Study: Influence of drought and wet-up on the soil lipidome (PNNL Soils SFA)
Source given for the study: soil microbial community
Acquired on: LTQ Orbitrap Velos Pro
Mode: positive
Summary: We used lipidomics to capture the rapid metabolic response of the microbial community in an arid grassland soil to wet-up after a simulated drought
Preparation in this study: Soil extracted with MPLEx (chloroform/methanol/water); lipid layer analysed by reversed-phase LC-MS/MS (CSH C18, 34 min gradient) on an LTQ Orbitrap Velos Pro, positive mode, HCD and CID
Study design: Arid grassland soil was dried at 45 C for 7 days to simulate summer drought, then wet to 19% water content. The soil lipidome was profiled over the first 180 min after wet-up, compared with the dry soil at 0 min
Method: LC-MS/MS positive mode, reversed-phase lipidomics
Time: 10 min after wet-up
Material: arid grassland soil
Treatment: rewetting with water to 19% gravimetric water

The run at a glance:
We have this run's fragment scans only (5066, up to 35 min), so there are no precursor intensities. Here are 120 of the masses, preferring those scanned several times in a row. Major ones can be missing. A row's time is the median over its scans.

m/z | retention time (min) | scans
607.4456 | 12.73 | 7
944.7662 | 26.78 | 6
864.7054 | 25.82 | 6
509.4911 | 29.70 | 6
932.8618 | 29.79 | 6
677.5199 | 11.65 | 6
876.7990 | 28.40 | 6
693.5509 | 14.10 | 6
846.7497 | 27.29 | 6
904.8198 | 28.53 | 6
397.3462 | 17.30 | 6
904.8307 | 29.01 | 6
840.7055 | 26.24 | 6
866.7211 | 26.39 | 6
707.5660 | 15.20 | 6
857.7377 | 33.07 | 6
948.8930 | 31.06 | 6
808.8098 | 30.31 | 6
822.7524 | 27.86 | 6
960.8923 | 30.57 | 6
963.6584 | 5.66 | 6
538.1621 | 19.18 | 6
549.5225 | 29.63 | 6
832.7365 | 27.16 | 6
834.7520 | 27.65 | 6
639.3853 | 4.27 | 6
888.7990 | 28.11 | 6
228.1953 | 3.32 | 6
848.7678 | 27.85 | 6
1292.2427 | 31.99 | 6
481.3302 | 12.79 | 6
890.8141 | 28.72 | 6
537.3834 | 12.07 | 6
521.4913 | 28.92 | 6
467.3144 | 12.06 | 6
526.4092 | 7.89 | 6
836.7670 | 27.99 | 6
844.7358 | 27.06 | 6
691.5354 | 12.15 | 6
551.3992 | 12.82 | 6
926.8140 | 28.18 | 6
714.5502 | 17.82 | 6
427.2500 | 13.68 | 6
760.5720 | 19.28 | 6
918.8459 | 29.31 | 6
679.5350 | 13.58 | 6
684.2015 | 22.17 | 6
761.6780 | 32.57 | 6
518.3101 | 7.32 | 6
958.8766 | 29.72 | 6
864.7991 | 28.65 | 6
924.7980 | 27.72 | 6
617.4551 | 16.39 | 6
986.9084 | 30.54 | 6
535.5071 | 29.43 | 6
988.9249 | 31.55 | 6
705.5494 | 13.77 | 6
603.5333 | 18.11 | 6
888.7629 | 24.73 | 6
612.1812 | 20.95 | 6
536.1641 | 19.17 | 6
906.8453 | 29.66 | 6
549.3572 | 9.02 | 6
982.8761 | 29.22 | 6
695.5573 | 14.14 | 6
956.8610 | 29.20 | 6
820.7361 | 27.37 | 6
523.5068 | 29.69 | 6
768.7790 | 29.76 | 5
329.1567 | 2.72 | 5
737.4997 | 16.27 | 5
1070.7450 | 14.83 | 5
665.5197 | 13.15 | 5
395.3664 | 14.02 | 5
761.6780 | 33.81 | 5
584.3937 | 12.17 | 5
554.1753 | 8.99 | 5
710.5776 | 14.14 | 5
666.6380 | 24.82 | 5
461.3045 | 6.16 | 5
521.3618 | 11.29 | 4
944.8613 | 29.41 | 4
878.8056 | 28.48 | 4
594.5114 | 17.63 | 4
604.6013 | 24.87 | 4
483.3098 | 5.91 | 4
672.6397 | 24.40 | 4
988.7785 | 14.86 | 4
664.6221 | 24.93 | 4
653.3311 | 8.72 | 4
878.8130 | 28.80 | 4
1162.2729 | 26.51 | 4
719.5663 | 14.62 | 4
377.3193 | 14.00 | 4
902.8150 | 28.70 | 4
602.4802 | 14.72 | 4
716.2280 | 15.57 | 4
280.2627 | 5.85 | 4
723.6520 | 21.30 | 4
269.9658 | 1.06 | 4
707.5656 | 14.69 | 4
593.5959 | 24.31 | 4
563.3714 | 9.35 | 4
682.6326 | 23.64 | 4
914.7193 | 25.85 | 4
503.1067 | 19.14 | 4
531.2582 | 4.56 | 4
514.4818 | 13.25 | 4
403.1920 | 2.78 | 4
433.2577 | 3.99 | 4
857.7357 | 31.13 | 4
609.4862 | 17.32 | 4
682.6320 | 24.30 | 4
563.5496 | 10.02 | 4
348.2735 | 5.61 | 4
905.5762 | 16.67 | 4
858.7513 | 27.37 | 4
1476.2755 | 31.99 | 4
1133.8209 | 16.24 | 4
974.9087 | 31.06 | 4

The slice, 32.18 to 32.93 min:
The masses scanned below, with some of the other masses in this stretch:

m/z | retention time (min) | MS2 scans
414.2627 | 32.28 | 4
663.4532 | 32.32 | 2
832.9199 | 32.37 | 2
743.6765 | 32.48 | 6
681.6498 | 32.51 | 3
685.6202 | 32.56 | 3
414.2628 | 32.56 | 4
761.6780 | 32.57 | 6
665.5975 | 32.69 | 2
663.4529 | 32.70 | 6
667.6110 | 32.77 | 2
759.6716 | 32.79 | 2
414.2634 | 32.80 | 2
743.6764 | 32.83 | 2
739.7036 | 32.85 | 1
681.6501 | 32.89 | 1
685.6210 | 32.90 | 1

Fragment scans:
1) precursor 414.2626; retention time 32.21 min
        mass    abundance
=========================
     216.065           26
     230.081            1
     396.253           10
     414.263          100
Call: Fragment formulas: 396.253 C25H34NO3+, 230.081 C13H12NO3+, 216.065 C12H10NO3+. Likely formula C25H35NO4 ([M+H]+, ion C25H36NO4+). (p = 0.99).
Structure candidates for C25H35NO4 [M+H]+, most likely first:
  CCC(C)CC(C)CCC1CCCC(c2c(O)c(-c3ccc(O)cc3)c[nH]c2=O)O1 (0.21)
  CCC(C)CC(C)CCC1CCCC(c2c(O)c(-c3ccccc3)cn(O)c2=O)O1 (in silico) (0.04)
  something else (0.75)

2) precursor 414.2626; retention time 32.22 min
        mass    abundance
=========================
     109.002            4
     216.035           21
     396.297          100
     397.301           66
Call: Ion formula C25H36NO4+; adduct and structure open. A better scan would help confirm this. Some main peaks are unassigned, so the spectrum may be mixed.

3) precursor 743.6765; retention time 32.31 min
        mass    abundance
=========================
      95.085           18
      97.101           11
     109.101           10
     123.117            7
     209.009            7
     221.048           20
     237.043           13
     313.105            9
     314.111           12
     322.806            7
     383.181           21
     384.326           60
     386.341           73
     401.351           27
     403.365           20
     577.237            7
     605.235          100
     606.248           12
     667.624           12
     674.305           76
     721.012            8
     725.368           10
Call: Tentative composition C49H88N2NaO+. A better scan would help confirm this.

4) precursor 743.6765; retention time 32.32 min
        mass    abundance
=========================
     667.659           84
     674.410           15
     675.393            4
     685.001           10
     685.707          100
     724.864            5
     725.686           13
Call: Tentative composition C49H88N2NaO+. A better scan would help confirm this. Some main peaks are unassigned, so the spectrum may be mixed.

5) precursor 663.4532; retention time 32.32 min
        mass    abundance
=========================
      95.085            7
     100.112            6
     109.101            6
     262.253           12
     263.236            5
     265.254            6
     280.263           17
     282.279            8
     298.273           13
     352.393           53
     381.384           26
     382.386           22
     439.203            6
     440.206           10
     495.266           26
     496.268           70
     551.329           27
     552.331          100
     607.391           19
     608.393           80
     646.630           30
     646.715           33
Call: Peaks explained: 607.391 C38H56O4P+, 551.329 C34H48O4P+, 495.266 C30H40O4P+. Ion formula C42H64O4P+; adduct and structure open.

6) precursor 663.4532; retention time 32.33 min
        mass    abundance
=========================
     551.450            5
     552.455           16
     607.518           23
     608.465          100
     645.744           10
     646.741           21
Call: Ion formula C42H64O4P+; adduct and structure open. A better scan would help confirm this. Some main peaks are unassigned, so the spectrum may be mixed.

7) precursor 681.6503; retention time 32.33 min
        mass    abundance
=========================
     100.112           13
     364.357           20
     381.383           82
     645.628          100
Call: [M+H]+ of C42H84N2O4; a weak lead is CCCCCCC(O)CCCCCCCCCCC(=O)NCCCCCCNC(=O)CCCCCCCCCCC(O)CCCCCC or something close to it. (p = 0.58) Likely class: Fatty Acyls.

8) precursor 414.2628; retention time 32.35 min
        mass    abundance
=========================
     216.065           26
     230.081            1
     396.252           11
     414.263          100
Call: Fragments: 396.252 C25H34NO3+, 230.081 C13H12NO3+, 216.065 C12H10NO3+. Likely formula C25H35NO4 ([M+H]+, ion C25H36NO4+). (p = 0.99).
Structure candidates for C25H35NO4 [M+H]+, most likely first:
  CCC(C)CC(C)CCC1CCCC(c2c(O)c(-c3ccc(O)cc3)c[nH]c2=O)O1 (0.21)
  CCC(C)CC(C)CCC1CCCC(c2c(O)c(-c3ccccc3)cn(O)c2=O)O1 (in silico) (0.04)
  something else (0.75)

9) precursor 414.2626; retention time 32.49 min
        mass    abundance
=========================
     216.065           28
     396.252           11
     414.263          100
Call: Peaks explained: 396.252 C25H34NO3+, 216.065 C12H10NO3+. Likely formula C25H35NO4 ([M+H]+, ion C25H36NO4+). (p = 0.99).
Structure candidates for C25H35NO4 [M+H]+, most likely first:
  CCC(C)CC(C)CCC1CCCC(c2c(O)c(-c3ccc(O)cc3)c[nH]c2=O)O1 (0.21)
  CCC(C)CC(C)CCC1CCCC(c2c(O)c(-c3ccccc3)cn(O)c2=O)O1 (in silico) (0.04)
  something else (0.75)

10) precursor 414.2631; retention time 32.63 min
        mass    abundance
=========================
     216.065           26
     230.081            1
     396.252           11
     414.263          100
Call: Fragment formulas: 396.252 C25H34NO3+, 230.081 C13H12NO3+, 216.065 C12H10NO3+. Likely formula C25H35NO4 ([M+H]+, ion C25H36NO4+). (p = 0.99).
Structure candidates for C25H35NO4 [M+H]+, most likely first:
  CCC(C)CC(C)CCC1CCCC(c2c(O)c(-c3ccc(O)cc3)c[nH]c2=O)O1 (0.21)
  CCC(C)CC(C)CCC1CCCC(c2c(O)c(-c3ccccc3)cn(O)c2=O)O1 (in silico) (0.04)
  something else (0.75)

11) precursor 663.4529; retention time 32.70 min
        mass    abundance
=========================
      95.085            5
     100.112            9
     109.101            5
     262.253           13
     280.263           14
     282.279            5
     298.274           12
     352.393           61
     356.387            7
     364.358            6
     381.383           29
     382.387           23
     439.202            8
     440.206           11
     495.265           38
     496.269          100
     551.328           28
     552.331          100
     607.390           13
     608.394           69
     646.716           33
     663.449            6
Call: Assigned ions: 607.390 C38H56O4P+, 551.328 C34H48O4P+, 495.265 C30H40O4P+, 439.202 C26H32O4P+, 109.101 C8H13+, 95.085 C7H11+. Ion formula C42H64O4P+; adduct and structure open.

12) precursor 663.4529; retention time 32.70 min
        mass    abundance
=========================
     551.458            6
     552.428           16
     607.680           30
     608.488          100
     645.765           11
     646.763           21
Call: Ion formula C42H64O4P+; adduct and structure open. A better scan would help confirm this. Some main peaks are unassigned, so the spectrum may be mixed.

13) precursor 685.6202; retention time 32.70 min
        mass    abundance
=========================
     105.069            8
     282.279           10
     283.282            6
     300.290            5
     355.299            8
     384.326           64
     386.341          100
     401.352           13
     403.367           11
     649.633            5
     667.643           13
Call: Assigned product ions: 401.352 C26H45N2O+, 386.341 C26H44NO+, 384.326 C26H42NO+. Tentative composition C44H81N2O3+. (p = 0.67).
Structure candidates for C44H80N2O3 [M+H]+, most likely first:
  CCCCCCCCCCCCCCCCCC(=O)NCc1cccc(CNC(=O)CCCCCCCCCCC(O)CCCCCC)c1 (0.15)
  CCCCCCCCCCCCCCCCCC(=O)NCc1ccc(CNC(=O)CCCCCCCCCCC(O)CCCCCC)cc1 (in silico) (0.04)
  something else (0.81)

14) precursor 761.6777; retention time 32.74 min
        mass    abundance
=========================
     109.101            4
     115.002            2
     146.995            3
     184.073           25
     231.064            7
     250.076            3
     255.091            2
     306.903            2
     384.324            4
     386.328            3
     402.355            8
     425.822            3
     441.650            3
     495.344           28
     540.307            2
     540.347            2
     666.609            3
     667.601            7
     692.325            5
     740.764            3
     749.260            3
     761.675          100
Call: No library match. No formula scored well. Fragments with one fitting formula: 115.002 C4H3O4+, 109.101 C8H13+.

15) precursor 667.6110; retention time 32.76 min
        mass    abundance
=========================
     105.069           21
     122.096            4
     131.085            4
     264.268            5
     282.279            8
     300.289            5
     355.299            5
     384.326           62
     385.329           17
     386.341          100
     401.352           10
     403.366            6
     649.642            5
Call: Fragments: 403.366 C26H47N2O+, 401.352 C26H45N2O+, 386.341 C26H44NO+, 384.326 C26H42NO+, 282.279 C18H36NO+, 105.069 C8H9+. Likely formula C44H78N2O2 ([M+H]+, ion C44H79N2O2+). (p = 0.74).
Structure candidates for C44H78N2O2 [M+H]+, most likely first:
  CCCCCCCCC=CCCCCCCCC(=O)NCc1cccc(CNC(=O)CCCCCCCCCCCCCCCCC)c1 (in silico) (0.11)
  CCCCCCCCC=CCCCCCCCC(=O)NCc1ccc(CNC(=O)CCCCCCCCCCCCCCCCC)cc1 (in silico) (0.06)
  something else (0.83)

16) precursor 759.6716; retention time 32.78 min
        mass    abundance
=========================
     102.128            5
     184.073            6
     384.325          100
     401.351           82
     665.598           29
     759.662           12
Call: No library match. Candidate ion formulas, none certain: C44H92N2O5P+, score 0.24. Fragments with one fitting formula: 102.128 C6H16N+.

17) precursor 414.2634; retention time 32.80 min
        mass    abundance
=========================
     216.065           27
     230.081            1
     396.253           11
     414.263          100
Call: Peaks explained: 396.253 C25H34NO3+, 230.081 C13H12NO3+, 216.065 C12H10NO3+. Likely formula C25H35NO4 ([M+H]+, ion C25H36NO4+). (p = 0.99).
Structure candidates for C25H35NO4 [M+H]+, most likely first:
  CCC(C)CC(C)CCC1CCCC(c2c(O)c(-c3ccc(O)cc3)c[nH]c2=O)O1 (0.21)
  CCC(C)CC(C)CCC1CCCC(c2c(O)c(-c3ccccc3)cn(O)c2=O)O1 (in silico) (0.04)
  something else (0.75)

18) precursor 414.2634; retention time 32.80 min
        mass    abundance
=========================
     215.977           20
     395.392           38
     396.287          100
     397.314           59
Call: Ion formula C25H36NO4+; adduct and structure open. A better scan would help confirm this. Some main peaks are unassigned, so the spectrum may be mixed.

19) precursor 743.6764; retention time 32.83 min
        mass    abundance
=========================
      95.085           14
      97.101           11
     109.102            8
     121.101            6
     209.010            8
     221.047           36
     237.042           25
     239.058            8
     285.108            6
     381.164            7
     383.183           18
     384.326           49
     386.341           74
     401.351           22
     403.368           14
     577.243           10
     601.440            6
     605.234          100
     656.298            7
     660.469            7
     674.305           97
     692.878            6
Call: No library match. No formula scored well. Fragments with one fitting formula: 121.101 C9H13+, 97.101 C7H13+, 95.085 C7H11+.

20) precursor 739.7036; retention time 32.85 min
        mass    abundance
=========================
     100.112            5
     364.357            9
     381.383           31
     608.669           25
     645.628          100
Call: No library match. Candidate ion formulas, none certain: C49H91N2O2+, score 0.68. Under C49H91N2O2+: peaks explained: 645.628 C42H81N2O2+, 608.669 C41H86NO+, 381.383 C24H49N2O+.

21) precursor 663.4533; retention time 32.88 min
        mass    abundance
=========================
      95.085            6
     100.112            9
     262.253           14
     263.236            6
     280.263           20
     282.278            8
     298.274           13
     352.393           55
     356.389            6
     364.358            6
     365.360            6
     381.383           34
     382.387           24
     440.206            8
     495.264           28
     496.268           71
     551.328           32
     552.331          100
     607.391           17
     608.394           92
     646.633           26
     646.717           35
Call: Peaks explained: 607.391 C38H56O4P+, 551.328 C34H48O4P+, 495.264 C30H40O4P+. Ion formula C42H64O4P+; adduct and structure open. Some main peaks are unassigned, so the spectrum may be mixed.

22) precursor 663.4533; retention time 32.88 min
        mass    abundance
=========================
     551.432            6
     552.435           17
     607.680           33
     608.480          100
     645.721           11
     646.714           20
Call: Ion formula C42H64O4P+; adduct and structure open. A better scan would help confirm this.

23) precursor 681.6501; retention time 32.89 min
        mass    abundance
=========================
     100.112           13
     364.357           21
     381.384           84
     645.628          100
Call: [M+H]+ of C42H84N2O4; a weak lead is CCCCCCC(O)CCCCCCCCCCC(=O)NCCCCCCNC(=O)CCCCCCCCCCC(O)CCCCCC or something close to it. (p = 0.58) Likely class: Fatty Acyls.

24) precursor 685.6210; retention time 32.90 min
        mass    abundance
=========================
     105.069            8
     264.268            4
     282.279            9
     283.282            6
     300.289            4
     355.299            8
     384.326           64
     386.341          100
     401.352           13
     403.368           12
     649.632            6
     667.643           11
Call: Fragment formulas: 403.368 C26H47N2O+, 401.352 C26H45N2O+, 386.341 C26H44NO+, 384.326 C26H42NO+. Tentative composition C44H81N2O3+. (p = 0.67).
Structure candidates for C44H80N2O3 [M+H]+, most likely first:
  CCCCCCCCCCCCCCCCCC(=O)NCc1cccc(CNC(=O)CCCCCCCCCCC(O)CCCCCC)c1 (0.15)
  CCCCCCCCCCCCCCCCCC(=O)NCc1ccc(CNC(=O)CCCCCCCCCCC(O)CCCCCC)cc1 (in silico) (0.04)
  something else (0.81)

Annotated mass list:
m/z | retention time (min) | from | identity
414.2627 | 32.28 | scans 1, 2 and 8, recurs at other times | probably C25H35NO4 [M+H]+ (perhaps background, or a peak's tail)
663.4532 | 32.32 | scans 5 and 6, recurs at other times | probably C42H64O4P+ (perhaps background, or a peak's tail)
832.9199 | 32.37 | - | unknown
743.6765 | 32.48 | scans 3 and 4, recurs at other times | tentatively C49H88N2NaO+ (perhaps background, or a peak's tail)
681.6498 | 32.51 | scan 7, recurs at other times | tentatively CCCCCCC(O)CCCCCCCCCCC(=O)NCCCCCCNC(=O)CCCCCCCCCCC(O)CCCCCC or an isomer, C42H84N2O4 [M+H]+, usually a lab contaminant (perhaps background, or a peak's tail)
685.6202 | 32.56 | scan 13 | tentatively C44H81N2O3+
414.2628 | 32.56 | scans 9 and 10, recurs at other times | probably C25H35NO4 [M+H]+ (perhaps background, or a peak's tail)
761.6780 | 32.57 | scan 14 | unknown
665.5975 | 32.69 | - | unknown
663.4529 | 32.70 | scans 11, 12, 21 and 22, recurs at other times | probably C42H64O4P+ (perhaps background, or a peak's tail)
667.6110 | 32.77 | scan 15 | probably C44H78N2O2 [M+H]+
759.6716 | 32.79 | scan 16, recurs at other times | unknown (perhaps background, or a peak's tail)
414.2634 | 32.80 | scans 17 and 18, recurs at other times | probably C25H35NO4 [M+H]+ (perhaps background, or a peak's tail)
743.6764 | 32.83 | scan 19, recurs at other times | unknown (perhaps background, or a peak's tail)
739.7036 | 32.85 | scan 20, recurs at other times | unknown (perhaps background, or a peak's tail)
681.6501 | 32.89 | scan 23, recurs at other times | tentatively CCCCCCC(O)CCCCCCCCCCC(=O)NCCCCCCNC(=O)CCCCCCCCCCC(O)CCCCCC or an isomer, C42H84N2O4 [M+H]+, usually a lab contaminant (perhaps background, or a peak's tail)
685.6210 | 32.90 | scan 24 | tentatively C44H81N2O3+